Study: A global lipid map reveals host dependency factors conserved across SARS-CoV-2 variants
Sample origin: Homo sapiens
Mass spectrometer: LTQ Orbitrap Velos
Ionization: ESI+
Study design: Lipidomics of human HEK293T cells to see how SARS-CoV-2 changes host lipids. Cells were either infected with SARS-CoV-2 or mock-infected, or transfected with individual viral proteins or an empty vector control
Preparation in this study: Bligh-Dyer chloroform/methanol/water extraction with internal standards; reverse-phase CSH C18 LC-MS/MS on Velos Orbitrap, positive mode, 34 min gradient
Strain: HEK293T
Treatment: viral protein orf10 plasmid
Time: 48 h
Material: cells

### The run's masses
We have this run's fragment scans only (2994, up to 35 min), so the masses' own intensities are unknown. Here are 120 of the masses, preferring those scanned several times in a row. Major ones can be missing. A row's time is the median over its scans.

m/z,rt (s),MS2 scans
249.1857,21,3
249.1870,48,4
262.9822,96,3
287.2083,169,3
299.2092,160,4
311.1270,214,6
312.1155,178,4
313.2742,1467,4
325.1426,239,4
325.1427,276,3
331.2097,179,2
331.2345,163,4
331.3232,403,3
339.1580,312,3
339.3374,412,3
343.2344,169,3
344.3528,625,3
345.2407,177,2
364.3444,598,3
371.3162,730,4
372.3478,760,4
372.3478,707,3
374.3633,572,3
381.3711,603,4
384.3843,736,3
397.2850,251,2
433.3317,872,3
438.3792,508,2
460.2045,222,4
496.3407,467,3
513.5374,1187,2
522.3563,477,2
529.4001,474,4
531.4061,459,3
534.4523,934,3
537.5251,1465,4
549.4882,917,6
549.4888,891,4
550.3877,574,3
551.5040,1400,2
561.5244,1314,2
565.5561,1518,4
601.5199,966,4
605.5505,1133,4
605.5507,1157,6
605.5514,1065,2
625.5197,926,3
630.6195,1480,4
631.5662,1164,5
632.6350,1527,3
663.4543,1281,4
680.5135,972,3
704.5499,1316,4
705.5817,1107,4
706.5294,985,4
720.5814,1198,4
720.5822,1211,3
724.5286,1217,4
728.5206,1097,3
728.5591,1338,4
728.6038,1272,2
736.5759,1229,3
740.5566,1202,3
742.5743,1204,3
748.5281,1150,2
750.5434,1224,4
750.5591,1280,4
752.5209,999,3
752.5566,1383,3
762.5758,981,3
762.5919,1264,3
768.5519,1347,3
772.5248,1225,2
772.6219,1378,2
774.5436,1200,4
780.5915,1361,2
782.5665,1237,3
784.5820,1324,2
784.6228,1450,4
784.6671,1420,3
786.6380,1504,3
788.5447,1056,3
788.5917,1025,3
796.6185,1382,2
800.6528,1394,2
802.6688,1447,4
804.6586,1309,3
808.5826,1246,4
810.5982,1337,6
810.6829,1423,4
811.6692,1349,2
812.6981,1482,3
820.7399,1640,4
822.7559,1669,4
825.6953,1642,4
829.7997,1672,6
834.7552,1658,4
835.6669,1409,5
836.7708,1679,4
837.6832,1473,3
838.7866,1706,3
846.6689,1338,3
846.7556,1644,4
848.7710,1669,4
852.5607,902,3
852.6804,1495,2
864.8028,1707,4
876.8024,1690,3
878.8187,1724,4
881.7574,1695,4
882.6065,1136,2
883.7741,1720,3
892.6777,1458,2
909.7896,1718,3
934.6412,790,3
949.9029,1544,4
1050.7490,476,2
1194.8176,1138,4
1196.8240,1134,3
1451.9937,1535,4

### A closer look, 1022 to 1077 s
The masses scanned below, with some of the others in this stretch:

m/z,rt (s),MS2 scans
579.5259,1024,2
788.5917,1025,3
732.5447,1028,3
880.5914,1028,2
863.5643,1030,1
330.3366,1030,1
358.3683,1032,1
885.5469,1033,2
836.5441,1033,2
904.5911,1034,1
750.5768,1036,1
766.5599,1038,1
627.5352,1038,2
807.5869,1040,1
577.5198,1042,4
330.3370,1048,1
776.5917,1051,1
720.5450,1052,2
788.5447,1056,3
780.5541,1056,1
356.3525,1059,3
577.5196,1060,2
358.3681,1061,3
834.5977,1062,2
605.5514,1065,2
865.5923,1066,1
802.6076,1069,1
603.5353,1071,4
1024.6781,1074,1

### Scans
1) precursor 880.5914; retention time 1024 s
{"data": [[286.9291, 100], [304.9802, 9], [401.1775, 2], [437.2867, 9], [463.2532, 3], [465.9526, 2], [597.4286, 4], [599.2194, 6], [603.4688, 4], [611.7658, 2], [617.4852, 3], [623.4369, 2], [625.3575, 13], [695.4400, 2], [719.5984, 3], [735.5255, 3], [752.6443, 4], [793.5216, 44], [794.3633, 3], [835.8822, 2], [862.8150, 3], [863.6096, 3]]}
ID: Tentative composition C45H87NO13P+. A better scan would help confirm this.

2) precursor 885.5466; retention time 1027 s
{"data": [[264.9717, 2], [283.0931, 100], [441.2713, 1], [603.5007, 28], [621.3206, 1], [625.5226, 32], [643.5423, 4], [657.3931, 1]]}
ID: Likely formula C45H83O13P ([M+Na]+, ion C45H83NaO13P+).
Annotated peaks:
283.0931 C8H21NaO7P+
603.5007 C38H67O5+

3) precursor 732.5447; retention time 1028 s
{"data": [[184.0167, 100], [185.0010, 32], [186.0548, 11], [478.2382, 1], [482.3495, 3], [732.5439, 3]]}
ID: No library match. Candidate ion formulas, none certain: C40H80NO6P2+ 0.14.

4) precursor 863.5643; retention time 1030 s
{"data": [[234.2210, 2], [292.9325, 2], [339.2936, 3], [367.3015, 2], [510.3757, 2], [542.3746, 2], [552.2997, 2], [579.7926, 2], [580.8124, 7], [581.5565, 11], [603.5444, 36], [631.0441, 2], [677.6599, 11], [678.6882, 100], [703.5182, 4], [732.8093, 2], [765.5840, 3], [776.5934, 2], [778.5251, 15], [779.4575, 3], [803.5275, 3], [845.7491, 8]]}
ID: Elutes with scan 2, and the two masses fit one molecule, C45H83O13P, as [M+Na]+ there and [M+H]+ here. That would make the ion C45H84O13P+.

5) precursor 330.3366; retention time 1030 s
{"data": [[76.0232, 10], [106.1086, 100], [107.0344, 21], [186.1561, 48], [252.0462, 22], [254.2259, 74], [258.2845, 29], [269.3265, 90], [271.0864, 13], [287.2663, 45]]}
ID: Tentative composition C20H44NO2+. Some main peaks are unassigned, so the spectrum may be mixed.

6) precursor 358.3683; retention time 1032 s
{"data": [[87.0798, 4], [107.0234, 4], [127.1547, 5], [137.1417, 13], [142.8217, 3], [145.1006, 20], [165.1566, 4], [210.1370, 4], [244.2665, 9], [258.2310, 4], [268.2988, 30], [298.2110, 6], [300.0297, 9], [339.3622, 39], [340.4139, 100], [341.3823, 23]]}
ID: Tentative composition C22H48NO2+.

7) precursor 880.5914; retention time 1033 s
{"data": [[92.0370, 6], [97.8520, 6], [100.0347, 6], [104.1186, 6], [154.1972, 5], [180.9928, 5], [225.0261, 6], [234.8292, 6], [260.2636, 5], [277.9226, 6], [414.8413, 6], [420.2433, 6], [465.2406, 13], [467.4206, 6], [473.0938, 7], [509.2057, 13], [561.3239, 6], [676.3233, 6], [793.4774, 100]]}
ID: Comes out with scan 2, and together they fit one molecule, C45H83O13P, as [M+Na]+ there and [M+NH4]+ here. That would make the ion C45H87NO13P+.

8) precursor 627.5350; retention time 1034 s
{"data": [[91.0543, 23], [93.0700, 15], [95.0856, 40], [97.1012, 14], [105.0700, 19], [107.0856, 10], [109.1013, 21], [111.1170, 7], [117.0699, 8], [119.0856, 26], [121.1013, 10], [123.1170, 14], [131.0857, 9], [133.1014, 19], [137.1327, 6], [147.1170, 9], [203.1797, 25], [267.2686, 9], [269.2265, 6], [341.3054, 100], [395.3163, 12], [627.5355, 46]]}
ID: Tentative composition C41H71O4+.
Annotated peaks:
91.0543 C7H7+
93.0700 C7H9+
95.0856 C7H11+
97.1012 C7H13+
105.0700 C8H9+
107.0856 C8H11+
109.1013 C8H13+
111.1170 C8H15+
117.0699 C9H9+
119.0856 C9H11+
121.1013 C9H13+
123.1170 C9H15+
131.0857 C10H11+
133.1014 C10H13+
137.1327 C10H17+
147.1170 C11H15+
203.1797 C15H23+
267.2686 C18H35O+
269.2265 C20H29+
341.3054 C21H41O3+
395.3163 C24H43O4+
627.5355 C41H71O4+ (precursor)

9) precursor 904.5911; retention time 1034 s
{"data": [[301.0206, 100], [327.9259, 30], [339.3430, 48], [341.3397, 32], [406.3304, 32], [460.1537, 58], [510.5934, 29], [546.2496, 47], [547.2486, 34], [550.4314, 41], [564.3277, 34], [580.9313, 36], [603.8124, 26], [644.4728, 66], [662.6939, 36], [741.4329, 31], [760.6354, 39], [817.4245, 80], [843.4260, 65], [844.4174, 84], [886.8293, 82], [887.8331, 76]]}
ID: Tentative composition C47H87NO13P+.

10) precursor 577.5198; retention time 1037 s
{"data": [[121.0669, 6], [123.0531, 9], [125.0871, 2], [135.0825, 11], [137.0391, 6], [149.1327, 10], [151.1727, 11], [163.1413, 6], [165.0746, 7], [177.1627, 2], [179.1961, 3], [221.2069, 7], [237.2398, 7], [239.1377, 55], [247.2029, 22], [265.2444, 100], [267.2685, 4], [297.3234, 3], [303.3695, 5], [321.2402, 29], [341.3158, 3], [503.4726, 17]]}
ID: Tentative composition C37H69O4+. Some main peaks are unassigned, so the spectrum may be mixed.

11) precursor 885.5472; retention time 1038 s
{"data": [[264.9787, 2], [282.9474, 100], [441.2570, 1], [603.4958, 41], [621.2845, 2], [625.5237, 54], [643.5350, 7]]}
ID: Tentative composition C45H83NaO13P+. A better scan would help confirm this.
Annotated peaks:
282.9474 C4H5NaO11P+
603.4958 C36H68NaO5+

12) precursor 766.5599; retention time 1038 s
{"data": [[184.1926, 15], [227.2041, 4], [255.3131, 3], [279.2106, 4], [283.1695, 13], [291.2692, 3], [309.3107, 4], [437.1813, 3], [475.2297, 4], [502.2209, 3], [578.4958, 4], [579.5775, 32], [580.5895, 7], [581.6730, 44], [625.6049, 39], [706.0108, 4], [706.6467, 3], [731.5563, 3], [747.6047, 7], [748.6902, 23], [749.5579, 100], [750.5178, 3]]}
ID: Tentative composition C40H81NO10P+. A better scan would help confirm this.

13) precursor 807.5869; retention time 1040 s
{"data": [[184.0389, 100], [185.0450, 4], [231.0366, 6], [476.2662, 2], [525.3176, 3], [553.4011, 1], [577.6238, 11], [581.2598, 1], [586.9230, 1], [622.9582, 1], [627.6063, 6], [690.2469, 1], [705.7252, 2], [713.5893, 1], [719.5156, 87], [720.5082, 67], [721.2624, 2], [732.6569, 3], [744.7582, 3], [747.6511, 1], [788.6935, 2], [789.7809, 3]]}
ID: Probably PC 34:2;O2, C42H80NO10P, as [M+NH4]+. A better scan would help confirm this.
Annotated peaks:
184.0389 C11H6NO2+
627.6063 C38H79N2O4+ (C4H5O6P lost)
719.5156 C41H72N2O6P+

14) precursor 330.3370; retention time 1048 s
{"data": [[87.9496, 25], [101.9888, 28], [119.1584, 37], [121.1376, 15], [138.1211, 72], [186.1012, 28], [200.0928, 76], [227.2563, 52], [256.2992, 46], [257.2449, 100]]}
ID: Composition C20H44NO2+; not identified further. Some main peaks are unassigned, so the spectrum may be mixed.

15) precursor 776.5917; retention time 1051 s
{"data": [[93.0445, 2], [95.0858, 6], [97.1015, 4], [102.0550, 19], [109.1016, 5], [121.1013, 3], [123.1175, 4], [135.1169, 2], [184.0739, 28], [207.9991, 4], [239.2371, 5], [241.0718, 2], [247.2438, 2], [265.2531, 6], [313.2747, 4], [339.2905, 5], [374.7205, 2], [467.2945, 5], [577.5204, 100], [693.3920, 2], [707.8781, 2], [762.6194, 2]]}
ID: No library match. No confident formula. Small ions: 109.1016 C8H13+, 102.0550 C4H8NO2+, 95.0858 C7H11+.

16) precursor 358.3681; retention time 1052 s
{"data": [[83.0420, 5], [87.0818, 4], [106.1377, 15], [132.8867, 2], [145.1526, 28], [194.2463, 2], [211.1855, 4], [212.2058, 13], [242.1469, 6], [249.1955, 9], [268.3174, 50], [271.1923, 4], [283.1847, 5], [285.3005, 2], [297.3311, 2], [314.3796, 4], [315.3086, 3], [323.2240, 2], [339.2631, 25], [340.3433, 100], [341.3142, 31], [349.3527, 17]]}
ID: Tentative composition C22H48NO2+.

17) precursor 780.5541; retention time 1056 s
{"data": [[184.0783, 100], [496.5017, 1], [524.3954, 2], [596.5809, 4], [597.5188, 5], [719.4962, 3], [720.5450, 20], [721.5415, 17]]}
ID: Tentative composition C44H79NO8P+. Some main peaks are unassigned, so the spectrum may be mixed.

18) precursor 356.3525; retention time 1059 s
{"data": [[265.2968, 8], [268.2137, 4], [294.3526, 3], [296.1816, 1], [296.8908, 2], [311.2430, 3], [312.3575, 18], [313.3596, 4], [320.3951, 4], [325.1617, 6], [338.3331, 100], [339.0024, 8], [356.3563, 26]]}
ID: Tentative composition C22H46NO2+. Some main peaks are unassigned, so the spectrum may be mixed.

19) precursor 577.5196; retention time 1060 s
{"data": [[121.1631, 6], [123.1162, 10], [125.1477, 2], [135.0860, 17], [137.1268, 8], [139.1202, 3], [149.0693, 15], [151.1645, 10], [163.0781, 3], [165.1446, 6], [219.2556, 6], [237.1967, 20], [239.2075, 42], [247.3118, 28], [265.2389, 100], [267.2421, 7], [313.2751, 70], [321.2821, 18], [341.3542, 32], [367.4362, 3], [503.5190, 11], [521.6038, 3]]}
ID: Tentative composition C37H69O4+. Some main peaks are unassigned, so the spectrum may be mixed.

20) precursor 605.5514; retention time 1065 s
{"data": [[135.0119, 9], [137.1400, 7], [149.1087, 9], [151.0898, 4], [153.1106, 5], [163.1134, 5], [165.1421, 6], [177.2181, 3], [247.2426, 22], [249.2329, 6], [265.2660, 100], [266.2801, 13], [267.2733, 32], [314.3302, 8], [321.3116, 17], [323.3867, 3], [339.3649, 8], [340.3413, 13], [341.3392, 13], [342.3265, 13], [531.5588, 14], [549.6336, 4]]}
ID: Tentative composition C39H73O4+. Some main peaks are unassigned, so the spectrum may be mixed.

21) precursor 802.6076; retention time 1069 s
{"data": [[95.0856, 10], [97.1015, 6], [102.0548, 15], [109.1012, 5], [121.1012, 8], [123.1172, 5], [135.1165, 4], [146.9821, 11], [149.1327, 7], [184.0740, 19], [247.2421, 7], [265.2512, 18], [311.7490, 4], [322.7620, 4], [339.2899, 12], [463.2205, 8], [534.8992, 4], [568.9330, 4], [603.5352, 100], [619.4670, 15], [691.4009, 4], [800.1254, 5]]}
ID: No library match. No confident formula. Small ions: 149.1327 C11H17+, 123.1172 C9H15+, 121.1012 C9H13+, 102.0548 C4H8NO2+, 97.1015 C7H13+, 95.0856 C7H11+.

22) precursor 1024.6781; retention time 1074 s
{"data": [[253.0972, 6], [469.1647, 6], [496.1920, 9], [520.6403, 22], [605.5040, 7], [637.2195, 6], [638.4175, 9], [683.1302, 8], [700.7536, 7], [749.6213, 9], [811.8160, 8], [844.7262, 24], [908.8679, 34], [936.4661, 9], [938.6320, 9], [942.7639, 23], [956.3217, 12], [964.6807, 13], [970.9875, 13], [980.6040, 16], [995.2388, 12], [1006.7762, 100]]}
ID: Tentative composition C52H98NO18+. A better scan would help confirm this. Some main peaks are unassigned, so the spectrum may be mixed.

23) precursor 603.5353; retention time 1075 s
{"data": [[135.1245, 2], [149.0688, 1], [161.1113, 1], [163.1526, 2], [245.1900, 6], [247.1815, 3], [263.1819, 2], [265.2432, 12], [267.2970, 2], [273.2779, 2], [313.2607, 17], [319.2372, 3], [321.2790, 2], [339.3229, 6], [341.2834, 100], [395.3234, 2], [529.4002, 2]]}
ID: Tentative composition C39H71O4+. Some main peaks are unassigned, so the spectrum may be mixed.

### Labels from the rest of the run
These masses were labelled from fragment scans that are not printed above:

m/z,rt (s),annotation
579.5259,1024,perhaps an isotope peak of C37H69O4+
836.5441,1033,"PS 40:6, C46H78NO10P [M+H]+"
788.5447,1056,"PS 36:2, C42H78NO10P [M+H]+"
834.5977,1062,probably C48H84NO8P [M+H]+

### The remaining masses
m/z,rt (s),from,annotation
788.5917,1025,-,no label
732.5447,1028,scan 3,no label
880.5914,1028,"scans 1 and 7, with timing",probably [M+NH4]+ of the molecule that gives 885.5469 (C45H83O13P)
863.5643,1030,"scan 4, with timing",probably [M+H]+ of the molecule that gives 885.5469 (C45H83O13P)
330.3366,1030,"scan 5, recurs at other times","tentatively C20H44NO2+ (the spectrum may be mixed) (perhaps background, or a peak's tail)"
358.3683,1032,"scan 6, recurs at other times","tentatively C22H48NO2+ (perhaps background, or a peak's tail)"
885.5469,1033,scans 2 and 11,probably C45H83O13P [M+Na]+
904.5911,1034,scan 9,tentatively C47H87NO13P+
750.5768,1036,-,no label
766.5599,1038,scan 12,tentatively C40H81NO10P+
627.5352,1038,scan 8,tentatively C41H71O4+
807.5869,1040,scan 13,"likely PC 34:2;O2, C42H80NO10P [M+NH4]+"
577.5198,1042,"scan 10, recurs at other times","tentatively C37H69O4+ (the spectrum may be mixed) (perhaps background, or a peak's tail)"
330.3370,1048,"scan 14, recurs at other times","probably C20H44NO2+ (the spectrum may be mixed) (perhaps background, or a peak's tail)"
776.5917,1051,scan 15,no label
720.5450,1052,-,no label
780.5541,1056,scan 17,tentatively C44H79NO8P+ (the spectrum may be mixed)
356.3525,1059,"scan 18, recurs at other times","tentatively C22H46NO2+ (the spectrum may be mixed) (perhaps background, or a peak's tail)"
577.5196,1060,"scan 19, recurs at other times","tentatively C37H69O4+ (the spectrum may be mixed) (perhaps background, or a peak's tail)"
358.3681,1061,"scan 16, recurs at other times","tentatively C22H48NO2+ (perhaps background, or a peak's tail)"
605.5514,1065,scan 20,tentatively C39H73O4+ (the spectrum may be mixed)
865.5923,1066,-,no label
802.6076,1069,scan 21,no label
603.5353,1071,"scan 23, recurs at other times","tentatively C39H71O4+ (the spectrum may be mixed) (perhaps background, or a peak's tail)"
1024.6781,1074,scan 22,tentatively C52H98NO18+ (the spectrum may be mixed)

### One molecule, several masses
- At 1033 s, 3 masses probably come from one molecule, C45H83O13P: 885.5469 [M+Na]+, 863.5643 [M+H]+ and 880.5914 [M+NH4]+.